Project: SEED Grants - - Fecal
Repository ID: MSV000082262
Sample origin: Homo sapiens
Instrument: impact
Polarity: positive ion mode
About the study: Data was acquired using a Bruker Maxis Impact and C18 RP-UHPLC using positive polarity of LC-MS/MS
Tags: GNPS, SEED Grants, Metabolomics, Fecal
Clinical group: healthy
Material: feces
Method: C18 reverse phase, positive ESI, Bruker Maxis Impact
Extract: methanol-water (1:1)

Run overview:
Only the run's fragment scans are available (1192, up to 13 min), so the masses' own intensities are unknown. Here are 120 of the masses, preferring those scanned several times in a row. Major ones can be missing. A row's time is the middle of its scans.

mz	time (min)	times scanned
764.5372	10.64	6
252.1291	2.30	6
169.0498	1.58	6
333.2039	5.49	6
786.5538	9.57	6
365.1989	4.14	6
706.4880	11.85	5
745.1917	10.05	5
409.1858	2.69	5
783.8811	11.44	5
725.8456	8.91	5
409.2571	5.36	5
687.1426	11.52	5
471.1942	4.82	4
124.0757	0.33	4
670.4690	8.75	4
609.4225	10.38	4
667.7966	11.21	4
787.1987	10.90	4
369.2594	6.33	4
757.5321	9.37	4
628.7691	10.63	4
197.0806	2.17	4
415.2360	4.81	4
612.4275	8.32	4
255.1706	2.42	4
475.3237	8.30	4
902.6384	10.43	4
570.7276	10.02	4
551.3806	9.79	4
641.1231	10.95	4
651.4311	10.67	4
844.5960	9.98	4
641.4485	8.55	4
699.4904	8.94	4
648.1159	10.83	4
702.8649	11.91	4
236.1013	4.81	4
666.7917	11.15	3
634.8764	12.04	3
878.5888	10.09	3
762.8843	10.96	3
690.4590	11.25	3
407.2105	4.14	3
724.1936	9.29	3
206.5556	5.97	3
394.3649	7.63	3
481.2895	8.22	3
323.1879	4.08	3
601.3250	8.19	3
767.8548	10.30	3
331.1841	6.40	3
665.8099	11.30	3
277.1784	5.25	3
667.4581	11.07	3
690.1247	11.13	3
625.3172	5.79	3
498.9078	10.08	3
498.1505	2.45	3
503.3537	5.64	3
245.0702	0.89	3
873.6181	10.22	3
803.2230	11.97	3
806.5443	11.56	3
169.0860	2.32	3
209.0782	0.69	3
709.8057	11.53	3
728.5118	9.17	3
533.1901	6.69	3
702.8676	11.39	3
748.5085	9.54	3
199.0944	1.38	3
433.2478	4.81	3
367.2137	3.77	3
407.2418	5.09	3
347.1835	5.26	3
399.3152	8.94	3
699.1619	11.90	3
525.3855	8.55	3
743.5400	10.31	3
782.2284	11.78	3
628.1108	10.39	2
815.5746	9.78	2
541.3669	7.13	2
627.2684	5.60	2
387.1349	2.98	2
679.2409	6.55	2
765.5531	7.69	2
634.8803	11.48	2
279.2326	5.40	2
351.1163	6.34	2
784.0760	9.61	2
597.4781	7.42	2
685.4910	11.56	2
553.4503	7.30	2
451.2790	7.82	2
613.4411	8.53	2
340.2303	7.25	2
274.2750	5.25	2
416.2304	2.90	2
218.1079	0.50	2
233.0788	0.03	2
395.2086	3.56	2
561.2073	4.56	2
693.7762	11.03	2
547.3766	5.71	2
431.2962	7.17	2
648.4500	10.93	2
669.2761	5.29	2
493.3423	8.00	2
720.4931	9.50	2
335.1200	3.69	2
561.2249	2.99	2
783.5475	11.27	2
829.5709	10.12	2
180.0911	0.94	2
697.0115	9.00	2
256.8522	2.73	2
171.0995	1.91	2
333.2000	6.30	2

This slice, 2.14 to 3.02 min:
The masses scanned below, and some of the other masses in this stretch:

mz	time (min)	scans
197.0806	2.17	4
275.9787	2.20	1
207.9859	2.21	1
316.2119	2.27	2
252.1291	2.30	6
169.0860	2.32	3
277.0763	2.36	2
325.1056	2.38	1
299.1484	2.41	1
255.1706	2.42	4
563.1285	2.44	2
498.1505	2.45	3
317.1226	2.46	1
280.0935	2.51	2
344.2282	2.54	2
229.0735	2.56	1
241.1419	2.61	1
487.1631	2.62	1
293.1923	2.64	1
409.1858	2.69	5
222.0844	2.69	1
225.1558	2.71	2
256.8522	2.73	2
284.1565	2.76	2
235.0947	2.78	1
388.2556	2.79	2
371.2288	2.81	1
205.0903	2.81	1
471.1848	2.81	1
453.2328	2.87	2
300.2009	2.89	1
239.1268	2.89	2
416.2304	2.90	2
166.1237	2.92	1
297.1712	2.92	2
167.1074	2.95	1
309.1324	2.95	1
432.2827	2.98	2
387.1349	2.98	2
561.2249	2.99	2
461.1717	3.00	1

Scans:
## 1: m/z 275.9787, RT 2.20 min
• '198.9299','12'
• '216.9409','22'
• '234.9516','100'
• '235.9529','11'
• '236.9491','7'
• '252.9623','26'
Reads as inorganic or metal-containing ion.

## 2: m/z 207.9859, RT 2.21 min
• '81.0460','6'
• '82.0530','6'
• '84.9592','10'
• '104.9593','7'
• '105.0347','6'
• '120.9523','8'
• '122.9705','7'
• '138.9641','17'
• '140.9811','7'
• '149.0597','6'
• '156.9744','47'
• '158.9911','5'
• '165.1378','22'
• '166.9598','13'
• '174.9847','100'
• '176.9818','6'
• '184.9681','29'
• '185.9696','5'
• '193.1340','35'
Reads as inorganic or metal-containing ion.

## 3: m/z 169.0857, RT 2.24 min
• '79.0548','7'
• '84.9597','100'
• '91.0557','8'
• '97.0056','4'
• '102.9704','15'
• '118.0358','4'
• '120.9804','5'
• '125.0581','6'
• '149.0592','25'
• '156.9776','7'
Ion formula probably C9H13O3+. Some main peaks are unassigned, so the spectrum may be mixed.

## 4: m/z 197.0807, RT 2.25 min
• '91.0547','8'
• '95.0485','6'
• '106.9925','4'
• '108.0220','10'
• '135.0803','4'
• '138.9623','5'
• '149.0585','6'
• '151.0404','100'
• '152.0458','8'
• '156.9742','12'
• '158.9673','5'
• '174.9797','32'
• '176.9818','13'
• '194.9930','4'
Ion formula probably C10H13O4+.
Peaks:
- m/z 151.0404 C8H7O3+ (C2H6O lost)
- m/z 149.0585 C9H9O2+ (CH4O2 lost)
- m/z 135.0803 C9H11O+ (CH2O3 lost)
- m/z 95.0485 C6H7O+
- m/z 91.0547 C7H7+
Ranked candidates for C10H12O4 [M+H]+:
- 29% Ethyl vanillate, CCOC(=O)c1ccc(O)c(OC)c1
- 71% none of these

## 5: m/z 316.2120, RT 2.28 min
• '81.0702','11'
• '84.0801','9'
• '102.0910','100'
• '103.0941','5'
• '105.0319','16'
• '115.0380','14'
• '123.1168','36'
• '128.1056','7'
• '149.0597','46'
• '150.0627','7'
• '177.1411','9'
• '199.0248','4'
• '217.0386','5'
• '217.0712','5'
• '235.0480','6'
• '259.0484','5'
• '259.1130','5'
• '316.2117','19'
C16H30NO5+; most likely C16H29NO5 as [M+H]+. No structure assigned. Likely class: Fatty Acyls.
Peaks:
- m/z 316.2117 C16H30NO5+ precursor
- m/z 149.0597 C9H9O2+
- m/z 128.1056 C7H14NO+
- m/z 123.1168 C9H15+
- m/z 115.0380 C5H7O3+
- m/z 105.0319 C7H5O+
- m/z 102.0910 C5H12NO+
- m/z 84.0801 C5H10N+
- m/z 81.0702 C6H9+
Ranked candidates for C16H29NO5 [M+H]+:
- 21% COC(=O)CCC(=O)OCCN1C(C)(C)CC(O)CC1(C)C
- 6% COC(=O)CCC(=O)OC1CC(C)(C)N(CCO)C(C)(C)C1 (in silico)
- 73% none of these

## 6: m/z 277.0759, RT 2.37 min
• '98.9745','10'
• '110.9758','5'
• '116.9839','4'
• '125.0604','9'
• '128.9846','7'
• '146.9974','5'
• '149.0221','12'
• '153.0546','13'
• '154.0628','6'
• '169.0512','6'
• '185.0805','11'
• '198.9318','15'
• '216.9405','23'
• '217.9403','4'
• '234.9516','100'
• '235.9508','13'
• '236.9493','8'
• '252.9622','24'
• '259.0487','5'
The ion is C12H13N4O2S+. This scan alone may not settle the call. Some main peaks are unassigned, so the spectrum may be mixed.

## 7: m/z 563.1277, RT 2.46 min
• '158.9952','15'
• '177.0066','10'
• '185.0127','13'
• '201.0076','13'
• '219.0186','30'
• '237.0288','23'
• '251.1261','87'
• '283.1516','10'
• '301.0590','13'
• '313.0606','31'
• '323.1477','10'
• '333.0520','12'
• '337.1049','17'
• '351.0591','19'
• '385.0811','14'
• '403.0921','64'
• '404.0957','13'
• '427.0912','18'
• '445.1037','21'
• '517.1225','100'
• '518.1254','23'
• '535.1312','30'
Neutral losses: CO to 535.1312, CH2O2 to 517.1225.

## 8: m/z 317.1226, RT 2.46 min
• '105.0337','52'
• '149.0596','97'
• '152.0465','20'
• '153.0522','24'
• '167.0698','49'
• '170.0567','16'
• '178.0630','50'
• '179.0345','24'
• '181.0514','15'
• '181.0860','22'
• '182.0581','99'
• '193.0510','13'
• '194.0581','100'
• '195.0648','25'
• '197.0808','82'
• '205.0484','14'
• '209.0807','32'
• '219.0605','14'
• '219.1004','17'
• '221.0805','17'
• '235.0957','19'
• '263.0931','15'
C14H21O8+; most likely C14H20O8 as [M+H]+. No structure assigned. This scan alone may not settle the call.
Peaks:
- m/z 263.0931 C14H15O5+ (3 H2O lost)
- m/z 235.0957 C13H15O4+
- m/z 221.0805 C12H13O4+
- m/z 219.1004 C13H15O3+
- m/z 209.0807 C11H13O4+
- m/z 205.0484 C11H9O4+
- m/z 197.0808 C10H13O4+
- m/z 195.0648 C10H11O4+
- m/z 181.0860 C10H13O3+
- m/z 181.0514 C9H9O4+
- m/z 167.0698 C9H11O3+
- m/z 149.0596 C9H9O2+
- m/z 105.0337 C7H5O+

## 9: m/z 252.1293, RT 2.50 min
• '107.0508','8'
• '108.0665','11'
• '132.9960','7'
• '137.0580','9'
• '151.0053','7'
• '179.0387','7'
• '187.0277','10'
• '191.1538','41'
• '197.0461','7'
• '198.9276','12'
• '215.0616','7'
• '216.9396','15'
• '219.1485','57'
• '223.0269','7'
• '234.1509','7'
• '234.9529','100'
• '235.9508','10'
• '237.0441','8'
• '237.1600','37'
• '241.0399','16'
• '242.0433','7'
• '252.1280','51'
Reads as inorganic or metal-containing ion. This scan alone may not settle the call.

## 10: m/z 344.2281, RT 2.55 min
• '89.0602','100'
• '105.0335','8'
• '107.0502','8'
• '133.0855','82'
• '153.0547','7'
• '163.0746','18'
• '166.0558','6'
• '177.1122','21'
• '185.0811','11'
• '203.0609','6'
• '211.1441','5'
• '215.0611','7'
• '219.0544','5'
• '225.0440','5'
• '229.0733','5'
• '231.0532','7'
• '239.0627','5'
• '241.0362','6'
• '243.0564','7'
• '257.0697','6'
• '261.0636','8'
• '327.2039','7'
[M+NH4]+ of C14H30O8, probably heptaethylene glycol, OCCOCCOCCOCCOCCOCCOCCO.
Peaks:
- m/z 327.2039 C14H31O8+ (NH3 lost)
- m/z 185.0811 C9H13O4+
- m/z 177.1122 C8H17O4+ (piece *CCOCCOCCOCCO)
- m/z 163.0746 C10H11O2+
- m/z 153.0547 C8H9O3+
- m/z 133.0855 C6H13O3+ (piece *CCOCCOCCO)
- m/z 107.0502 C7H7O+
- m/z 105.0335 C7H5O+
- m/z 89.0602 C4H9O2+ (piece *CCOCCO)
Ranked candidates for C14H30O8 [M+NH4]+:
- 71% heptaethylene glycol, OCCOCCOCCOCCOCCOCCOCCO
- 29% none of these

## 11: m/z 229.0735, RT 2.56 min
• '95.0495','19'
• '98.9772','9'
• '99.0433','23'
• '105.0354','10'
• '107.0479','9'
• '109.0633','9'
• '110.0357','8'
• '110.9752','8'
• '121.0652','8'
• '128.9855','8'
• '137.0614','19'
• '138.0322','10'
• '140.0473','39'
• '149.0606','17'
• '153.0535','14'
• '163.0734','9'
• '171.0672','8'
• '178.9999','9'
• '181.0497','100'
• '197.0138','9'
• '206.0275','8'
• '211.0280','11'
Candidate ion formulas, none certain: C10H13O6+ 0.18; C11H9N4O2+ 0.08.

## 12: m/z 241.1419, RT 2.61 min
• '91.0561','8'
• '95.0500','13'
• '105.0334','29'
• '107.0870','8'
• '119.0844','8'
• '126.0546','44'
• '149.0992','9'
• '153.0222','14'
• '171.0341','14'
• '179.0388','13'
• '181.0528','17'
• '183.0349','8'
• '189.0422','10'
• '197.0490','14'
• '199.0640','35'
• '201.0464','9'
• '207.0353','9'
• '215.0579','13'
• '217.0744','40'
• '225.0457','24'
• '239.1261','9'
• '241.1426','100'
Not annotated.

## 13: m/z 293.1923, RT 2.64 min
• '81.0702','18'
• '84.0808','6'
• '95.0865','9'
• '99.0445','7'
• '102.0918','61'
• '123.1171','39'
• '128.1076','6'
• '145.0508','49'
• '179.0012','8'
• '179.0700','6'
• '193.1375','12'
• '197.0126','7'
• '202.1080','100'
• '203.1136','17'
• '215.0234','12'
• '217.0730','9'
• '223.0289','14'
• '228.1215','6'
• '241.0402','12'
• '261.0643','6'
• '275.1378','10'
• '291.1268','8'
Low-mass fragments fit 95.0865 C7H11+, 84.0808 C5H10N+.

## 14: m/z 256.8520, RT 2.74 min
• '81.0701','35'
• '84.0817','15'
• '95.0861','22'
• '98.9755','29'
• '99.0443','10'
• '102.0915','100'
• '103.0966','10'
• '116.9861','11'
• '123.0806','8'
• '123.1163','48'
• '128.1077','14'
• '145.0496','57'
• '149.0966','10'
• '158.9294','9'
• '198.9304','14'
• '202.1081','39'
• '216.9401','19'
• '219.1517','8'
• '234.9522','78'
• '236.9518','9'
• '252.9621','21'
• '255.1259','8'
Unassigned.

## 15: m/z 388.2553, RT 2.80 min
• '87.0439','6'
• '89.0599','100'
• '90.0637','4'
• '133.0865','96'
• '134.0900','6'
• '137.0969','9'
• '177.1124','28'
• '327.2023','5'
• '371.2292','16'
[M+NH4]+ of C16H34O9, probably Octaethylene glycol, OCCOCCOCCOCCOCCOCCOCCOCCO. Likely class: Organooxygen compounds.
Peaks:
- m/z 371.2292 C16H35O9+ (NH3 lost)
- m/z 327.2023 C14H31O8+ (piece *OCCOCCOCCOCCOCCOCCOCCO)
- m/z 177.1124 C8H17O4+ (piece *CCOCCOCCOCCO)
- m/z 137.0969 C9H13O+
- m/z 133.0865 C6H13O3+ (piece *CCOCCOCCO)
- m/z 89.0599 C4H9O2+ (piece *CCOCCO)
- m/z 87.0439 C4H7O2+
Ranked candidates for C16H34O9 [M+NH4]+:
- 87% Octaethylene glycol, OCCOCCOCCOCCOCCOCCOCCOCCO
- 13% none of these

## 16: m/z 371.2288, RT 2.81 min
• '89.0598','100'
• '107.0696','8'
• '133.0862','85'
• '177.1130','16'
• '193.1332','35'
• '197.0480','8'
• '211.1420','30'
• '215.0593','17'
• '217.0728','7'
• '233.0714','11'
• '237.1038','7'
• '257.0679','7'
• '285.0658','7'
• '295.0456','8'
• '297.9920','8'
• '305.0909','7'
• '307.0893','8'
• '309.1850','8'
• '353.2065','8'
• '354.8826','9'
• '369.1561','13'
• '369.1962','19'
Elutes with scan 15, and together they fit one molecule, C16H34O9, as [M+NH4]+ there and [M+H]+ here. The ion is then C16H35O9+.
Peaks:
- m/z 177.1130 C8H17O4+
- m/z 133.0862 C6H13O3+
- m/z 107.0696 C4H11O3+
- m/z 89.0598 C4H9O2+

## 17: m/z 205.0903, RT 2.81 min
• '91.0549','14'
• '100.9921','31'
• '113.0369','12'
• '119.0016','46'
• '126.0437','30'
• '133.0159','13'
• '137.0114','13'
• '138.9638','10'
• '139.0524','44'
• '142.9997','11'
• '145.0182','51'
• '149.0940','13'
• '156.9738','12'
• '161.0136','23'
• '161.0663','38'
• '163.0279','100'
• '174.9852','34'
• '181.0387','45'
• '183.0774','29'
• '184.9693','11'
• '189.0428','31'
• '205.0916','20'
No confident match or formula.

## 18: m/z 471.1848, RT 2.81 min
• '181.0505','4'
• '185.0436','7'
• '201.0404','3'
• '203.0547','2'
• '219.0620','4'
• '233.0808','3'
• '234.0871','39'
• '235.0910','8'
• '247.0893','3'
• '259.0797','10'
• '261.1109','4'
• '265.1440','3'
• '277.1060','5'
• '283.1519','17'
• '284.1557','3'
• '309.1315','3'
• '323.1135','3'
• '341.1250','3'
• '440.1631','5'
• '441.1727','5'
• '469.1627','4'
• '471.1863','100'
C20H32NaO11+; most likely C20H32O11 as [M+Na]+. No structure assigned. This scan alone may not settle the call.
Peaks:
- m/z 471.1863 C20H32NaO11+ precursor
- m/z 441.1727 C19H30NaO10+ (CH2O lost)
- m/z 323.1135 C14H20NaO7+
- m/z 309.1315 C14H22NaO6+
- m/z 277.1060 C13H18NaO5+
- m/z 261.1109 C13H18NaO4+
- m/z 219.0620 C10H12NaO4+
- m/z 201.0404 C8H9O6+
- m/z 181.0505 C9H9O4+
Ranked candidates for C20H32O11 [M+Na]+:
- 15% COc1cc(CCCO)cc(OC)c1OC(CO)COC1OC(CO)C(O)C(O)C1O (in silico)
- 8% COc1cc(OC(CO)COC2OC(CO)C(O)C(O)C2O)c(OC)cc1CCCO
- 77% none of these

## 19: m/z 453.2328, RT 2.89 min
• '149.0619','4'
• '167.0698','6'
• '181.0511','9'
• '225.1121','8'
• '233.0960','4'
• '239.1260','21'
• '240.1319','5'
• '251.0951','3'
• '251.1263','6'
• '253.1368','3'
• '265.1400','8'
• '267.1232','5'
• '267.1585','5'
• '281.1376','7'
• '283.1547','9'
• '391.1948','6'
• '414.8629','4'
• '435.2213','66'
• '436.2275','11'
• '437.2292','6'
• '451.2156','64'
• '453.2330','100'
Neutral losses: H2O to 435.2213. Candidate ion formulas, none certain: C21H33N4O7+ 0.09.

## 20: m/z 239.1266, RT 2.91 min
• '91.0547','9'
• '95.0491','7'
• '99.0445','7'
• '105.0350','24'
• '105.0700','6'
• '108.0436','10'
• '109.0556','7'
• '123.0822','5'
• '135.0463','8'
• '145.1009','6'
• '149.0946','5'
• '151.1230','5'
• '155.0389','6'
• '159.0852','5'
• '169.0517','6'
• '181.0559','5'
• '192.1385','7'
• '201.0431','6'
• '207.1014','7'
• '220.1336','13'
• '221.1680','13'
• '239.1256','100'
Neutral losses: CH4O to 207.1014.

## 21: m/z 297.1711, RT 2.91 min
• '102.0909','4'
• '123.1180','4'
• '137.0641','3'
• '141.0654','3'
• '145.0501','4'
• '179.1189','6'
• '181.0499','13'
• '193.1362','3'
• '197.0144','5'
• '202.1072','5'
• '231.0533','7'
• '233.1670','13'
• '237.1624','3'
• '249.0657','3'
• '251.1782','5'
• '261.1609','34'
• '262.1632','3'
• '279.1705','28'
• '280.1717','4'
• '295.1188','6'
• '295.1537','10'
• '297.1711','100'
Low-mass fragments fit 123.1180 C9H15+.

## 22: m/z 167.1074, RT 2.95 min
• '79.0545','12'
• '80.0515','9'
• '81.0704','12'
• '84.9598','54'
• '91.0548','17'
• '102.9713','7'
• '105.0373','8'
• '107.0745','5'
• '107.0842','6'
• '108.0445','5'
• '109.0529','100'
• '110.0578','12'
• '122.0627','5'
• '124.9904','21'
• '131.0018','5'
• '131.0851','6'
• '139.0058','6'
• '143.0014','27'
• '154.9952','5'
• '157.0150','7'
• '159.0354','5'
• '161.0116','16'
Ion formula probably C10H15O2+. Some main peaks are unassigned, so the spectrum may be mixed.

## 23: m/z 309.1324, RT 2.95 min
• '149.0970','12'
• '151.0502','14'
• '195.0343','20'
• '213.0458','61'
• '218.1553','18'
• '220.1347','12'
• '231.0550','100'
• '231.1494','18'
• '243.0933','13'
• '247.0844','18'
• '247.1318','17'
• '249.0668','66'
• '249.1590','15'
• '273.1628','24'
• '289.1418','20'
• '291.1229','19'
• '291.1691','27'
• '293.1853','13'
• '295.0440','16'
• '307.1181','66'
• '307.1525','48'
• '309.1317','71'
Ion formula probably C14H22NaO6+. This ion alone may not settle the call. Some main peaks are unassigned, so the spectrum may be mixed.

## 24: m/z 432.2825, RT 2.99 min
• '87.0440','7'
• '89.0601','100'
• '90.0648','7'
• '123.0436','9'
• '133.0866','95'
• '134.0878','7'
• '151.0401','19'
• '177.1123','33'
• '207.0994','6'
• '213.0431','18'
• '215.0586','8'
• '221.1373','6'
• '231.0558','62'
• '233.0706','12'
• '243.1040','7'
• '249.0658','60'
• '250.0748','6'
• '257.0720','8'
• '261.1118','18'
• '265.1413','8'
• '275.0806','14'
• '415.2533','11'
[M+NH4]+ of C18H38O10, probably Nonaethylene glycol, OCCOCCOCCOCCOCCOCCOCCOCCOCCO. Likely class: Organooxygen compounds.
Peaks:
- m/z 415.2533 C18H39O10+ (NH3 lost)
- m/z 221.1373 C10H21O5+ (piece *CCOCCOCCOCCOCCO)
- m/z 177.1123 C8H17O4+ (piece *CCOCCOCCOCCO)
- m/z 151.0401 C8H7O3+
- m/z 133.0866 C6H13O3+ (piece *CCOCCOCCO)
- m/z 123.0436 C7H7O2+
- m/z 89.0601 C4H9O2+ (piece *CCOCCO)
- m/z 87.0440 C4H7O2+
Ranked candidates for C18H38O10 [M+NH4]+:
- 80% Nonaethylene glycol, OCCOCCOCCOCCOCCOCCOCCOCCOCCO
- 20% none of these

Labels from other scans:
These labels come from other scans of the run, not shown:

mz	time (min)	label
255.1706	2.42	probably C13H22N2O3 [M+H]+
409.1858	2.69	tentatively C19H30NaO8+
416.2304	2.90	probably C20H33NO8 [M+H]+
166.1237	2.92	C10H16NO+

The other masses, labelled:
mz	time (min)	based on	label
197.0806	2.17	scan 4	tentatively C10H13O4+
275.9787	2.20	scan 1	probably an inorganic or metal-containing ion
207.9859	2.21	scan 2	probably an inorganic or metal-containing ion
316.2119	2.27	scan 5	probably C16H29NO5 [M+H]+
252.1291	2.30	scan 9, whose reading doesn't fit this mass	not assigned
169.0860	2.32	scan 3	tentatively C9H13O3+ (the spectrum may be mixed)
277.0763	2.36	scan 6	probably C12H13N4O2S+ (the spectrum may be mixed)
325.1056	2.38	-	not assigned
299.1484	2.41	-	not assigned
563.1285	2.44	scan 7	not assigned
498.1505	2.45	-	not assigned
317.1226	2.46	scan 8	probably C14H20O8 [M+H]+
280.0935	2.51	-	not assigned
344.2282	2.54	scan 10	likely heptaethylene glycol, C14H30O8 [M+NH4]+, usually a lab contaminant
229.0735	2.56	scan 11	not assigned
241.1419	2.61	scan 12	not assigned
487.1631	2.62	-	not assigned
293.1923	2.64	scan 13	not assigned
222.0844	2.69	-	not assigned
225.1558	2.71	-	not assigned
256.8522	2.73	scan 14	not assigned
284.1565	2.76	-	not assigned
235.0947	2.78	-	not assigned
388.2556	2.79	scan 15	likely Octaethylene glycol, C16H34O9 [M+NH4]+, usually a lab contaminant
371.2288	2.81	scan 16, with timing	probably [M+H]+ of the molecule that gives 388.2556 (likely Octaethylene glycol), usually a lab contaminant
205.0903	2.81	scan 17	not assigned
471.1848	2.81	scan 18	probably C20H32O11 [M+Na]+
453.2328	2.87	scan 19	not assigned
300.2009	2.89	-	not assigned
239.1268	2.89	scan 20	not assigned
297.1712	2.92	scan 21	not assigned
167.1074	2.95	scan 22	tentatively C10H15O2+ (the spectrum may be mixed)
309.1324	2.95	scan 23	tentatively C14H22NaO6+ (the spectrum may be mixed)
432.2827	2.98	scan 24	likely Nonaethylene glycol, C18H38O10 [M+NH4]+, usually a lab contaminant
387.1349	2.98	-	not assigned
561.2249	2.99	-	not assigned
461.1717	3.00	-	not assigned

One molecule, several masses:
- At 2.79 min, 2 masses probably come from one molecule, likely Octaethylene glycol (C16H34O9), usually a lab contaminant: 388.2556 [M+NH4]+ and 371.2288 [M+H]+.